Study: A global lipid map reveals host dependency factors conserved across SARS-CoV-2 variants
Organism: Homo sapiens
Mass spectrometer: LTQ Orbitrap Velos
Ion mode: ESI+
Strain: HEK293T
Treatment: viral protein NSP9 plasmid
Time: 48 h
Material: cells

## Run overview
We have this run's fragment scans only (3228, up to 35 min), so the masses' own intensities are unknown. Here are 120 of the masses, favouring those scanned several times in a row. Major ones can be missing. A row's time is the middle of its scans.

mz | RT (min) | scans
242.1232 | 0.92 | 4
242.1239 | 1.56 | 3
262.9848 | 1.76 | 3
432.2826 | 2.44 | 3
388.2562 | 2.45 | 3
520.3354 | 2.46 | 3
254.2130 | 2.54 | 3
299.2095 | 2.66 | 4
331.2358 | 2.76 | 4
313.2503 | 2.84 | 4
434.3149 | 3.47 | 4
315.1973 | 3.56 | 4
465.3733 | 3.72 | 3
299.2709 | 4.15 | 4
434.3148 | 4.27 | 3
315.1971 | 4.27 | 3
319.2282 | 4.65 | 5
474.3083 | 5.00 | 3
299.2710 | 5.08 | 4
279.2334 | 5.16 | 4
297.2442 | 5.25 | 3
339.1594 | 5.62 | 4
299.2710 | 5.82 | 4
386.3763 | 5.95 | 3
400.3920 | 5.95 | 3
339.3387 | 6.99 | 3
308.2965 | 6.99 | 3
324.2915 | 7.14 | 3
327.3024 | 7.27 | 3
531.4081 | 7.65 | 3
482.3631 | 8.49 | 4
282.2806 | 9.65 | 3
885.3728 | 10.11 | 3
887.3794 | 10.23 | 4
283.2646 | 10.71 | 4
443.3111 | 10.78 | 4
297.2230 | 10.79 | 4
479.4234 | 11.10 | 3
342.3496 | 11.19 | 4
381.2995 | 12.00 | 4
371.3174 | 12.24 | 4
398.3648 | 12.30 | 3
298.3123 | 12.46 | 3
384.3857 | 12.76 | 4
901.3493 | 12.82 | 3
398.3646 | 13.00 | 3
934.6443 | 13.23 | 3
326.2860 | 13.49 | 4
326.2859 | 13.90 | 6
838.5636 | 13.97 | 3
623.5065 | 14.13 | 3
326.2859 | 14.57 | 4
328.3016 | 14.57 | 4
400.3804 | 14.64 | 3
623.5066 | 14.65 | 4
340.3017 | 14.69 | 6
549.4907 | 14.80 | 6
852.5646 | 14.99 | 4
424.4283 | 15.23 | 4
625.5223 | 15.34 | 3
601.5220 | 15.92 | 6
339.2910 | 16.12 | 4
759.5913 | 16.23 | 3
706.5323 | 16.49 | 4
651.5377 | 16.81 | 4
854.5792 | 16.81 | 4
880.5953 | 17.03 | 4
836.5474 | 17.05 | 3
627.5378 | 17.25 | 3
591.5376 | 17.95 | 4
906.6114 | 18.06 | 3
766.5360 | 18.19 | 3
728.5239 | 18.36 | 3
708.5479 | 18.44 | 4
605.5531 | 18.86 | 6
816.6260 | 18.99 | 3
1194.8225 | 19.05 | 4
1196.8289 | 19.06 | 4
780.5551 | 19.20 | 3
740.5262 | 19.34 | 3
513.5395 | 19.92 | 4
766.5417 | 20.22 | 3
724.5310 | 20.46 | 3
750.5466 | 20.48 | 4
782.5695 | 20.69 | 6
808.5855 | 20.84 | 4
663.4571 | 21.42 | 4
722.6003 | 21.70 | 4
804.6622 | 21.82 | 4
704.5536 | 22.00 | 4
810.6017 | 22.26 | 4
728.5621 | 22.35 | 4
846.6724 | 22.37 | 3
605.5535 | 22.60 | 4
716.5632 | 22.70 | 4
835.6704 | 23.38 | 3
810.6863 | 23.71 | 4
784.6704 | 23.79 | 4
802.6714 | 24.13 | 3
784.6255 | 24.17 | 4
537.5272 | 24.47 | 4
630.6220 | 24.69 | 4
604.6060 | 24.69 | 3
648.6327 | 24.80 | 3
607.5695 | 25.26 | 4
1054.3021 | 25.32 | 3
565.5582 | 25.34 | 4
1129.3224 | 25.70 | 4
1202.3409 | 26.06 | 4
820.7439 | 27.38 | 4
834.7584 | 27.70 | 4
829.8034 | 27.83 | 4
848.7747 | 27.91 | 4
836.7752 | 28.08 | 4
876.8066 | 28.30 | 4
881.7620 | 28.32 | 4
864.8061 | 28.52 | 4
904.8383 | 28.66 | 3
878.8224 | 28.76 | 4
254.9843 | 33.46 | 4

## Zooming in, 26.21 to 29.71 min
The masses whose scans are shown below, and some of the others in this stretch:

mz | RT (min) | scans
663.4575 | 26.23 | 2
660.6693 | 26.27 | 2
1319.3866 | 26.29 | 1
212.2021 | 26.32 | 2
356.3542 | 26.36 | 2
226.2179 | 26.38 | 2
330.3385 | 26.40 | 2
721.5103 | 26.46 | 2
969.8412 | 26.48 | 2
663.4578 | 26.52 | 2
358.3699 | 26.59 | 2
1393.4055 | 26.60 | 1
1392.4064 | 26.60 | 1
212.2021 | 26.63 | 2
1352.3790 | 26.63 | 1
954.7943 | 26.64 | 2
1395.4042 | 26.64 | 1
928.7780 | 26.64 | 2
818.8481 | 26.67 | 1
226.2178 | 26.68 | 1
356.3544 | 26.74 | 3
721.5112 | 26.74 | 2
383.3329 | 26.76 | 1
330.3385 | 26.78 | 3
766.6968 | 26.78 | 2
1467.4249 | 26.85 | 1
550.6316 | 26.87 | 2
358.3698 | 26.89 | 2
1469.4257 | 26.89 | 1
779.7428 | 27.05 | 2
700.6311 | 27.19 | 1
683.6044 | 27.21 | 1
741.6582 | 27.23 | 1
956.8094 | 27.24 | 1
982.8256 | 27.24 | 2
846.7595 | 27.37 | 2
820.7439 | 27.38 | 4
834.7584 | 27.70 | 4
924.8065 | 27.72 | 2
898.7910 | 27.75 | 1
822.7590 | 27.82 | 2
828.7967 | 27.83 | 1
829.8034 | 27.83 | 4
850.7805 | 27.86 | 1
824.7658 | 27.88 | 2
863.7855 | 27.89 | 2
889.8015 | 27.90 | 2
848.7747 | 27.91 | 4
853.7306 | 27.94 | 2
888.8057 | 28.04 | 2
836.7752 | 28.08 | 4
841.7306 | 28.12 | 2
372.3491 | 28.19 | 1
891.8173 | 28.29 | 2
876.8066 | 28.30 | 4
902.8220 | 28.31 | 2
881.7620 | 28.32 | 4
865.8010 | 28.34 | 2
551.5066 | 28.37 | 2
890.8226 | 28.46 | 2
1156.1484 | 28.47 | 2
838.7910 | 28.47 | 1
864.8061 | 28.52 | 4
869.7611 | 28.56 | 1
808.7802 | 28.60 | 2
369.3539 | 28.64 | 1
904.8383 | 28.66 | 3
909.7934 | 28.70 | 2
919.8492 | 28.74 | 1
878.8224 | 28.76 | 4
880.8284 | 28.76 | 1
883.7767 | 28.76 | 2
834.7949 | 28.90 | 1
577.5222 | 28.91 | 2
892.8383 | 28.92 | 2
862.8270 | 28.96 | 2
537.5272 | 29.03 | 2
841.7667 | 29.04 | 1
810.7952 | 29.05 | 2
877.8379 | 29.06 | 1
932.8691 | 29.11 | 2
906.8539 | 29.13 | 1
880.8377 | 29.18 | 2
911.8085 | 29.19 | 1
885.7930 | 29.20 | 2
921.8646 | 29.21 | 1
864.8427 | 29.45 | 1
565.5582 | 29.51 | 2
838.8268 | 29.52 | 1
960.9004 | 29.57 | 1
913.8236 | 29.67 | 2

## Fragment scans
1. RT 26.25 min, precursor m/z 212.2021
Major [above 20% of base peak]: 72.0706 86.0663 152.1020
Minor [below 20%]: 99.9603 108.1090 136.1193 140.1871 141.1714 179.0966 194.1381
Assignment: Best ion formula, uncertain: C13H26NO+. A better scan would help confirm this. Some main peaks are unassigned, so the spectrum may be mixed.

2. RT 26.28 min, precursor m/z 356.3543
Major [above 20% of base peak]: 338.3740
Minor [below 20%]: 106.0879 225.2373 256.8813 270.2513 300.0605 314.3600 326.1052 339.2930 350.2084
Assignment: Ion formula C22H46NO2+; adduct and structure open. Some main peaks are unassigned, so the spectrum may be mixed.

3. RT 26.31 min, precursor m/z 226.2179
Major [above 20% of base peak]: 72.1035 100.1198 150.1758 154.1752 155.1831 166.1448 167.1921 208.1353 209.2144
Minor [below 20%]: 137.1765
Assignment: Best ion formula, uncertain: C14H28NO+. A better scan would help confirm this. Some main peaks are unassigned, so the spectrum may be mixed.

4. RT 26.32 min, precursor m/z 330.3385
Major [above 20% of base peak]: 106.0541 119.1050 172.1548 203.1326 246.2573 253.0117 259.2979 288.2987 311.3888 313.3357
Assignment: Best ion formula, uncertain: C20H44NO2+. Some main peaks are unassigned, so the spectrum may be mixed.

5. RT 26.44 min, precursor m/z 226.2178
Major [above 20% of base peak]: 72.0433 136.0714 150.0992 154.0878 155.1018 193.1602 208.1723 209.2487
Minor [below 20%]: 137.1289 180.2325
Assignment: Best ion formula, uncertain: C14H28NO+. A better scan would help confirm this. Some main peaks are unassigned, so the spectrum may be mixed.

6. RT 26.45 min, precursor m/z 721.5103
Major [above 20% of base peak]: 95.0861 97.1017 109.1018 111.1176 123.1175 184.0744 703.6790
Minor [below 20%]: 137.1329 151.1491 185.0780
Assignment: Small ions: 151.1491 C11H19+, 137.1329 C10H17+, 123.1175 C9H15+, 111.1176 C8H15+, 109.1018 C8H13+, 97.1017 C7H13+, 95.0861 C7H11+.

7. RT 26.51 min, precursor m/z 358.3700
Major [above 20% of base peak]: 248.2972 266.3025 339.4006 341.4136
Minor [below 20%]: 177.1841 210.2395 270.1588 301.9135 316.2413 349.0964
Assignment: Best ion formula, uncertain: C22H48NO2+.

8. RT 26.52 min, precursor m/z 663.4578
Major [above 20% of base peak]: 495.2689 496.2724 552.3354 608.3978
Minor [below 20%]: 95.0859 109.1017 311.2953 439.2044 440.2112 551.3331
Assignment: Likely Tris(2,4-di-tert-butylphenyl)phosphate, CC(C)(C)c1ccc(OP(=O)(Oc2ccc(C(C)(C)C)cc2C(C)(C)C)Oc2ccc(C(C)(C)C)cc2C(C)(C)C)c(C(C)(C)C)c1 (C42H63O4P, [M+H]+).

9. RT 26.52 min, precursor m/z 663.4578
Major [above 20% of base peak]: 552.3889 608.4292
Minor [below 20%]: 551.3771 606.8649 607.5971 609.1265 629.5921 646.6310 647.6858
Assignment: Ion formula C42H64O4P+; adduct and structure open. A better scan would help confirm this. Some main peaks are unassigned, so the spectrum may be mixed.

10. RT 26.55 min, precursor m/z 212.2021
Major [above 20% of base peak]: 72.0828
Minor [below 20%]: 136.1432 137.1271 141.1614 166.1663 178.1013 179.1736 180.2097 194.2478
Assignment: Best ion formula, uncertain: C13H26NO+. Some main peaks are unassigned, so the spectrum may be mixed.

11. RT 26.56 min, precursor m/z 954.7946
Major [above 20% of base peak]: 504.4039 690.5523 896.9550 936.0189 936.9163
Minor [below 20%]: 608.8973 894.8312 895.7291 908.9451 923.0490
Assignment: Best ion formula, uncertain: C56H109NO8P+. Another ion of the same compound would help confirm this.

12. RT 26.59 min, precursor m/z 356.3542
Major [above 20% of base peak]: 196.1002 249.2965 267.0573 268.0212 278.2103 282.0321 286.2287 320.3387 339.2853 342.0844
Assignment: Ion formula C22H46NO2+; adduct and structure open. Some main peaks are unassigned, so the spectrum may be mixed.

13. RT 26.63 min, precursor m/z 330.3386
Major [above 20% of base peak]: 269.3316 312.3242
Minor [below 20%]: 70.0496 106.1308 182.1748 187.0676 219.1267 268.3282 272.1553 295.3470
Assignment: Best ion formula, uncertain: C20H44NO2+.

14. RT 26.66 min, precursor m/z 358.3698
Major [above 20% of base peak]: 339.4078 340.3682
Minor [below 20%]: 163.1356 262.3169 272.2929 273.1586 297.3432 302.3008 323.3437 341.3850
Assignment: Best ion formula, uncertain: C22H48NO2+. Some main peaks are unassigned, so the spectrum may be mixed.

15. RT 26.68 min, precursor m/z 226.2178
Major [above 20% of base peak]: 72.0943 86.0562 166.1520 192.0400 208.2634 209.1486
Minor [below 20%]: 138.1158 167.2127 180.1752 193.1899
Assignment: Best ion formula, uncertain: C14H28NO+. Some main peaks are unassigned, so the spectrum may be mixed.

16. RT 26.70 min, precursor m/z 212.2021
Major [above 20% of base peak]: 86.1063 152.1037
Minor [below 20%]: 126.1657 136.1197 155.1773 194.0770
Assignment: Best ion formula, uncertain: C13H26NO+. A better scan would help confirm this. Some main peaks are unassigned, so the spectrum may be mixed.

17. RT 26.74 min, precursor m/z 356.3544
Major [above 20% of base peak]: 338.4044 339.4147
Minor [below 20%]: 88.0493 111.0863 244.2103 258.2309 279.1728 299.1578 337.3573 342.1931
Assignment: Best ion formula, uncertain: C22H46NO2+. Some main peaks are unassigned, so the spectrum may be mixed.

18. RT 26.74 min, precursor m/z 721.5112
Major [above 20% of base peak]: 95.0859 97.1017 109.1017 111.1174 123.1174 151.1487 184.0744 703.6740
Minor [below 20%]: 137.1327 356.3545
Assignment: Small ions: 151.1487 C11H19+, 137.1327 C10H17+, 123.1174 C9H15+, 111.1174 C8H15+, 109.1017 C8H13+, 97.1017 C7H13+, 95.0859 C7H11+.

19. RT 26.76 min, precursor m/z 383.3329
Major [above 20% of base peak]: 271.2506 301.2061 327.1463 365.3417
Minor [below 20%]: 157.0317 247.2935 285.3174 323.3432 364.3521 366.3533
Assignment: Unassigned.

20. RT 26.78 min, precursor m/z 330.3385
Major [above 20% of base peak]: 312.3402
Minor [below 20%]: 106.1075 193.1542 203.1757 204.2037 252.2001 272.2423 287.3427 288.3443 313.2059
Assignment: Best ion formula, uncertain: C20H44NO2+. Some main peaks are unassigned, so the spectrum may be mixed.

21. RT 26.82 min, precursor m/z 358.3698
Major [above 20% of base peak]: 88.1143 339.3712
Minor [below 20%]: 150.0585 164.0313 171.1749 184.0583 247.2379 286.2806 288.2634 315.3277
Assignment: Best ion formula, uncertain: C22H48NO2+.

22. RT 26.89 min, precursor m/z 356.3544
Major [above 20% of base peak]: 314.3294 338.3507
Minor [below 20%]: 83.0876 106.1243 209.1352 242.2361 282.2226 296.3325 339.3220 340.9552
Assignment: Ion formula C22H46NO2+; adduct and structure open. Some main peaks are unassigned, so the spectrum may be mixed.

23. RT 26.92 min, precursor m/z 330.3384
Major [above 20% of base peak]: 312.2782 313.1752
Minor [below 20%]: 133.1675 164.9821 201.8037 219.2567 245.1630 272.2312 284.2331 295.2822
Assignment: Best ion formula, uncertain: C20H44NO2+. Some main peaks are unassigned, so the spectrum may be mixed.

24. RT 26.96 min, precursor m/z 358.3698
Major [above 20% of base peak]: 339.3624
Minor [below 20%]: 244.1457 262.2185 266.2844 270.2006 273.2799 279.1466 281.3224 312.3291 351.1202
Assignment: Best ion formula, uncertain: C22H48NO2+.

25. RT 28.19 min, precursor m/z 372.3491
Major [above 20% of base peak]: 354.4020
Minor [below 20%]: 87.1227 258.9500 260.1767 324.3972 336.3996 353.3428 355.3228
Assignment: Best ion formula, uncertain: C22H46NO3+. Some main peaks are unassigned, so the spectrum may be mixed.

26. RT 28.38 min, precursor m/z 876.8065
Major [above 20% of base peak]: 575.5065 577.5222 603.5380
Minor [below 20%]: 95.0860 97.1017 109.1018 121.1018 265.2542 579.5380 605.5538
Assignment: triacylglycerol; TG 52:2; C55H102O6; [M+NH4]+.
Annotated peaks:
95.0860 C7H11+
97.1017 C7H13+
109.1018 C8H13+
121.1018 C9H13+
265.2542 C18H33O+
575.5065 C37H67O4+
577.5222 C37H69O4+
579.5380 C37H71O4+
603.5380 C39H71O4+
605.5538 C39H73O4+

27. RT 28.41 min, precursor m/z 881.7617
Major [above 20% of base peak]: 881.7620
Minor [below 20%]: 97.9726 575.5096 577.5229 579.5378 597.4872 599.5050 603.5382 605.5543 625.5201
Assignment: Elutes with scan 26, and the two masses fit one molecule, C55H102O6, as [M+NH4]+ there and [M+Na]+ here. The ion is then C55H102NaO6+.
Annotated peaks:
577.5229 C37H69O4+
597.4872 C37H66NaO4+
603.5382 C39H71O4+
605.5543 C39H73O4+
625.5201 C39H70NaO4+
881.7620 precursor

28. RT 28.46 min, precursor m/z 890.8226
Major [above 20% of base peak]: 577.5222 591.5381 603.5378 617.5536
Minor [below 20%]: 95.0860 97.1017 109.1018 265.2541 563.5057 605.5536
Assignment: Lipid: TG 53:2 (C56H104O6, [M+NH4]+).
Annotated peaks:
95.0860 C7H11+
97.1017 C7H13+
109.1018 C8H13+
265.2541 C18H33O+
563.5057 C36H67O4+
577.5222 C37H69O4+
591.5381 C38H71O4+
603.5378 C39H71O4+
605.5536 C39H73O4+
617.5536 C40H73O4+

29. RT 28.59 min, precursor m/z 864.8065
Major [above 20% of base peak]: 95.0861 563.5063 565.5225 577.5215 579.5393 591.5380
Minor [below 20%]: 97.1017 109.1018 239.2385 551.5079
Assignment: Lipid: TG 51:1 (C54H102O6, [M+NH4]+).
Annotated peaks:
95.0861 C7H11+
97.1017 C7H13+
109.1018 C8H13+
239.2385 C16H31O+
551.5079 C35H67O4+
563.5063 C36H67O4+
565.5225 C36H69O4+
577.5215 C37H69O4+
579.5393 C37H71O4+
591.5380 C38H71O4+

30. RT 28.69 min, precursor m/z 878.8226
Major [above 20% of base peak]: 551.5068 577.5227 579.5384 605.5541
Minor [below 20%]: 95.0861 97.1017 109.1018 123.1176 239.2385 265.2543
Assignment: Level 3: TG 52:1 | C55H104O6 | [M+NH4]+. Sum composition; the individual chains are not resolved.
Annotated peaks:
95.0861 C7H11+
97.1017 C7H13+
109.1018 C8H13+
123.1176 C9H15+
239.2385 C16H31O+
265.2543 C18H33O+
551.5068 C35H67O4+
577.5227 C37H69O4+
579.5384 C37H71O4+
605.5541 C39H73O4+

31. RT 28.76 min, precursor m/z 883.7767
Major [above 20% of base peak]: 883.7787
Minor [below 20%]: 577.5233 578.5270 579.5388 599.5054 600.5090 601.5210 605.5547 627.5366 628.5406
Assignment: Appears at about the same time as scan 30, and the two masses fit one molecule, C55H104O6, as [M+NH4]+ there and [M+Na]+ here. The ion is then C55H104NaO6+.
Annotated peaks:
577.5233 C37H69O4+
579.5388 C37H71O4+
599.5054 C37H68NaO4+
605.5547 C39H73O4+
627.5366 C39H72NaO4+
883.7787 precursor

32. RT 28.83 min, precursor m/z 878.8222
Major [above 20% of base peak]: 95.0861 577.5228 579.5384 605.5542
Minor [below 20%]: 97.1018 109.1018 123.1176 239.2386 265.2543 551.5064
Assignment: triacylglycerol; TG 52:1; C55H104O6; [M+NH4]+.
Annotated peaks:
95.0861 C7H11+
97.1018 C7H13+
109.1018 C8H13+
123.1176 C9H15+
239.2386 C16H31O+
265.2543 C18H33O+
551.5064 C35H67O4+
577.5228 C37H69O4+
579.5384 C37H71O4+
605.5542 C39H73O4+

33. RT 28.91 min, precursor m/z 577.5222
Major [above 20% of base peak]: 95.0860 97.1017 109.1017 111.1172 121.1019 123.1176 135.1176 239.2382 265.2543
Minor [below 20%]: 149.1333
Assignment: Ion formula C37H69O4+; adduct and structure open. Confidence 1.00.
Annotated peaks:
95.0860 C7H11+
97.1017 C7H13+
109.1017 C8H13+
111.1172 C8H15+
121.1019 C9H13+
123.1176 C9H15+
135.1176 C10H15+
149.1333 C11H17+
239.2382 C16H31O+
265.2543 C18H33O+

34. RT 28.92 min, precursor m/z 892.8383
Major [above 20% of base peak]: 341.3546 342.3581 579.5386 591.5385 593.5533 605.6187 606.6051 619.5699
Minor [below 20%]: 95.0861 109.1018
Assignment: [M+NH4]+ of TG 53:1, C56H106O6 (rule-based lipid annotation).
Annotated peaks:
95.0861 C7H11+
109.1018 C8H13+
579.5386 C37H71O4+
591.5385 C38H71O4+
593.5533 C38H73O4+
619.5699 C40H75O4+

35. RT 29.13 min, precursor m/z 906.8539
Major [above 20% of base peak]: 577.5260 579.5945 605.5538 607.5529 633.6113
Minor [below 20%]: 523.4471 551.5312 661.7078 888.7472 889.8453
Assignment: Ion formula C57H112NO6+; adduct and structure open. Confidence 1.00.
Annotated peaks:
605.5538 C39H73O4+

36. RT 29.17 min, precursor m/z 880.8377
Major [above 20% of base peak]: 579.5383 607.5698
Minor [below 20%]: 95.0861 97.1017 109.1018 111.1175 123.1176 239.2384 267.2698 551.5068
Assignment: [M+NH4]+ of TG 52:0, C55H106O6 (rule-based lipid annotation).
Annotated peaks:
95.0861 C7H11+
97.1017 C7H13+
109.1018 C8H13+
111.1175 C8H15+
123.1176 C9H15+
239.2384 C16H31O+
267.2698 C18H35O+
551.5068 C35H67O4+
579.5383 C37H71O4+
607.5698 C39H75O4+

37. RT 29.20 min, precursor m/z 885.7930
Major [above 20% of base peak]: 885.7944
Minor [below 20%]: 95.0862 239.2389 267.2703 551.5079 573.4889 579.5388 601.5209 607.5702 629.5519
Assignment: Comes out with scan 36, and together they fit one molecule, C55H106O6, as [M+NH4]+ there and [M+Na]+ here. So this ion is probably C55H106NaO6+.
Annotated peaks:
95.0862 C7H11+
239.2389 C16H31O+
267.2703 C18H35O+
551.5079 C35H67O4+
573.4889 C35H66NaO4+
579.5388 C37H71O4+
601.5209 C37H70NaO4+
607.5702 C39H75O4+
629.5519 C39H74NaO4+
885.7944 precursor

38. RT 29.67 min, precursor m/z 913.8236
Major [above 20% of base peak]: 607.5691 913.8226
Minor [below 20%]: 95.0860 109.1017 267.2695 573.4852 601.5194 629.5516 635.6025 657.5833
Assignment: C57H110NaO6+; most likely C57H110O6 as [M+Na]+. No structure assigned. Confidence 0.98.
Annotated peaks:
95.0860 C7H11+
109.1017 C8H13+
267.2695 C18H35O+
601.5194 C37H70NaO4+
629.5516 C39H74NaO4+
635.6025 C41H79O4+
657.5833 C41H78NaO4+
913.8226 precursor

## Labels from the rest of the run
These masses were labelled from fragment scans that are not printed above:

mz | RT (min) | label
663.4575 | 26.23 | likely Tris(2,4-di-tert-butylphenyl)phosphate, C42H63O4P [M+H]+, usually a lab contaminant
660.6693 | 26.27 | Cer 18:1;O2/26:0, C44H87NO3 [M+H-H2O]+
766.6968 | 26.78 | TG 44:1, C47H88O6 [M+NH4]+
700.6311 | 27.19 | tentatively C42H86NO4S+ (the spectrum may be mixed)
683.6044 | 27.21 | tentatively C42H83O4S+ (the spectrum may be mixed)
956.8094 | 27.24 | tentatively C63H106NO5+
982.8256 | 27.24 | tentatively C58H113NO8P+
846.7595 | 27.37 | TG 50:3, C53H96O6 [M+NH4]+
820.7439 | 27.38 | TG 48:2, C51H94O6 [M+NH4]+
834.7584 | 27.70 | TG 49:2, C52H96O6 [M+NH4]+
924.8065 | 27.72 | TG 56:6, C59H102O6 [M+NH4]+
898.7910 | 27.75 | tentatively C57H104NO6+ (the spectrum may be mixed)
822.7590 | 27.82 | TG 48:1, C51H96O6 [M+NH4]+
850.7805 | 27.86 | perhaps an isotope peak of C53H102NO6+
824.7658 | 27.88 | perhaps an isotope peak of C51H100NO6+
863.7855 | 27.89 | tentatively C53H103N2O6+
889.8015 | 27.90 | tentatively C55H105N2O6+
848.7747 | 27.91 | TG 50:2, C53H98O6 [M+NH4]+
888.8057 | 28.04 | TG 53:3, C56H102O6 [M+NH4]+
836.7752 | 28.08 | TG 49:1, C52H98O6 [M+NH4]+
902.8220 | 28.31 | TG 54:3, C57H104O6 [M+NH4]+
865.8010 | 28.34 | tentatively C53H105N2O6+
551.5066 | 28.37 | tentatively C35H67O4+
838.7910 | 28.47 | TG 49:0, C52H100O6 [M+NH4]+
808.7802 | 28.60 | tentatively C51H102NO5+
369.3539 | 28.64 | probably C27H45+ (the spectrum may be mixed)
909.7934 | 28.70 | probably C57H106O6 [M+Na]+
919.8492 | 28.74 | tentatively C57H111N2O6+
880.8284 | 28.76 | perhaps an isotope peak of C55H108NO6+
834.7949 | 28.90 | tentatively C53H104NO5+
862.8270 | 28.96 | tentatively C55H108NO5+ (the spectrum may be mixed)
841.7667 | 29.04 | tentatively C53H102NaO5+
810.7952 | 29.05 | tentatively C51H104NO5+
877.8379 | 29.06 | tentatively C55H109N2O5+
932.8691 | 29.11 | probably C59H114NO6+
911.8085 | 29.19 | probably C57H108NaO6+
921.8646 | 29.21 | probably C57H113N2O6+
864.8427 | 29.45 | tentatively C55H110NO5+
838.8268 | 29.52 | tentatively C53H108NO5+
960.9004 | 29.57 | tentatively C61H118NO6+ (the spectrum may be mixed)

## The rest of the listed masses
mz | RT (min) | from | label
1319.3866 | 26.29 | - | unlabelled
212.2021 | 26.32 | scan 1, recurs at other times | tentatively C13H26NO+ (the spectrum may be mixed) (perhaps background, or a peak's tail)
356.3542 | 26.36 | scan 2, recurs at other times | probably C22H46NO2+ (the spectrum may be mixed) (perhaps background, or a peak's tail)
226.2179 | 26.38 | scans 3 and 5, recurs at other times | tentatively C14H28NO+ (the spectrum may be mixed) (perhaps background, or a peak's tail)
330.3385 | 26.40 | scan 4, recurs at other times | tentatively C20H44NO2+ (the spectrum may be mixed) (perhaps background, or a peak's tail)
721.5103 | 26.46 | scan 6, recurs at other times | unlabelled (perhaps background, or a peak's tail)
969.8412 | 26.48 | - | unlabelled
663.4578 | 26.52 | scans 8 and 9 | likely Tris(2,4-di-tert-butylphenyl)phosphate, C42H63O4P [M+H]+, usually a lab contaminant
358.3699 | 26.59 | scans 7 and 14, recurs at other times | tentatively C22H48NO2+ (perhaps background, or a peak's tail)
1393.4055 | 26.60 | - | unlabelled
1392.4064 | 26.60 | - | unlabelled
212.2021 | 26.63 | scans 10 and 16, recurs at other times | tentatively C13H26NO+ (the spectrum may be mixed) (perhaps background, or a peak's tail)
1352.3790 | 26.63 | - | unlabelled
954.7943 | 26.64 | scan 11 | tentatively C56H109NO8P+
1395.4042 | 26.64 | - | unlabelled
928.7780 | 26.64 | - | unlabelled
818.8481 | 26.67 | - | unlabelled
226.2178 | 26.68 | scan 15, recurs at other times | tentatively C14H28NO+ (the spectrum may be mixed) (perhaps background, or a peak's tail)
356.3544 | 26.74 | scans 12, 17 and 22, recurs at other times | probably C22H46NO2+ (the spectrum may be mixed) (perhaps background, or a peak's tail)
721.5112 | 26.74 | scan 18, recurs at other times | unlabelled (perhaps background, or a peak's tail)
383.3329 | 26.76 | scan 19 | unlabelled
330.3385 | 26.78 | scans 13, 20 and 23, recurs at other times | tentatively C20H44NO2+ (perhaps background, or a peak's tail)
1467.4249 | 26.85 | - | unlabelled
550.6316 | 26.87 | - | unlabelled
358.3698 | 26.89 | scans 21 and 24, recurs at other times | tentatively C22H48NO2+ (perhaps background, or a peak's tail)
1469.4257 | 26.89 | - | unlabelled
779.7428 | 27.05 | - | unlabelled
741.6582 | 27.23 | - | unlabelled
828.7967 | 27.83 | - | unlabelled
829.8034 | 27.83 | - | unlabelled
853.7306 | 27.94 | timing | probably [M+Na]+ of the molecule that gives 848.7747 (TG 50:2)
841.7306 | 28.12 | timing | probably [M+Na]+ of the molecule that gives 836.7752 (TG 49:1)
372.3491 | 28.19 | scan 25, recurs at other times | tentatively C22H46NO3+ (the spectrum may be mixed) (perhaps background, or a peak's tail)
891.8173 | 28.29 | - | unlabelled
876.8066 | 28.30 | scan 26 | TG 52:2, C55H102O6 [M+NH4]+
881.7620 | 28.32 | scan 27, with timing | probably [M+Na]+ of the molecule that gives 876.8066 (TG 52:2)
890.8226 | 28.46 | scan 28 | TG 53:2, C56H104O6 [M+NH4]+
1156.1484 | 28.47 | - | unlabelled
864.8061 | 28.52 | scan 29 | TG 51:1, C54H102O6 [M+NH4]+
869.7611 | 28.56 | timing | probably [M+Na]+ of the molecule that gives 864.8061 (TG 51:1)
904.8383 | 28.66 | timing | probably [M+NH4]+ of the molecule that gives 909.7934 (C57H106O6)
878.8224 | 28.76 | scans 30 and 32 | TG 52:1, C55H104O6 [M+NH4]+
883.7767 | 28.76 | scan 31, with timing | probably [M+Na]+ of the molecule that gives 878.8224 (TG 52:1)
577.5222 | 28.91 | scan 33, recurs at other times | C37H69O4+ (perhaps background, or a peak's tail)
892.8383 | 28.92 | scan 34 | TG 53:1, C56H106O6 [M+NH4]+
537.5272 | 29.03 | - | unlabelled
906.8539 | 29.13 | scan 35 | C57H112NO6+
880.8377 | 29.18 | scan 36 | TG 52:0, C55H106O6 [M+NH4]+
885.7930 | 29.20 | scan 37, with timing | probably [M+Na]+ of the molecule that gives 880.8377 (TG 52:0)
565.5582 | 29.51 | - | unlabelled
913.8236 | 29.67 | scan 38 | probably C57H110O6 [M+Na]+

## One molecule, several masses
- At 27.91 min, 2 masses probably come from one molecule, TG 50:2 (C53H98O6): 848.7747 [M+NH4]+ and 853.7306 [M+Na]+.
- At 28.08 min, 2 masses probably come from one molecule, TG 49:1 (C52H98O6): 836.7752 [M+NH4]+ and 841.7306 [M+Na]+.
- At 28.30 min, 2 masses probably come from one molecule, TG 52:2 (C55H102O6): 876.8066 [M+NH4]+ and 881.7620 [M+Na]+.
- At 28.52 min, 2 masses probably come from one molecule, TG 51:1 (C54H102O6): 864.8061 [M+NH4]+ and 869.7611 [M+Na]+.
- At 28.70 min, 2 masses probably come from one molecule, C57H106O6: 909.7934 [M+Na]+ and 904.8383 [M+NH4]+.
- At 28.76 min, 2 masses probably come from one molecule, TG 52:1 (C55H104O6): 878.8224 [M+NH4]+ and 883.7767 [M+Na]+.
- At 29.18 min, 2 masses probably come from one molecule, TG 52:0 (C55H106O6): 880.8377 [M+NH4]+ and 885.7930 [M+Na]+.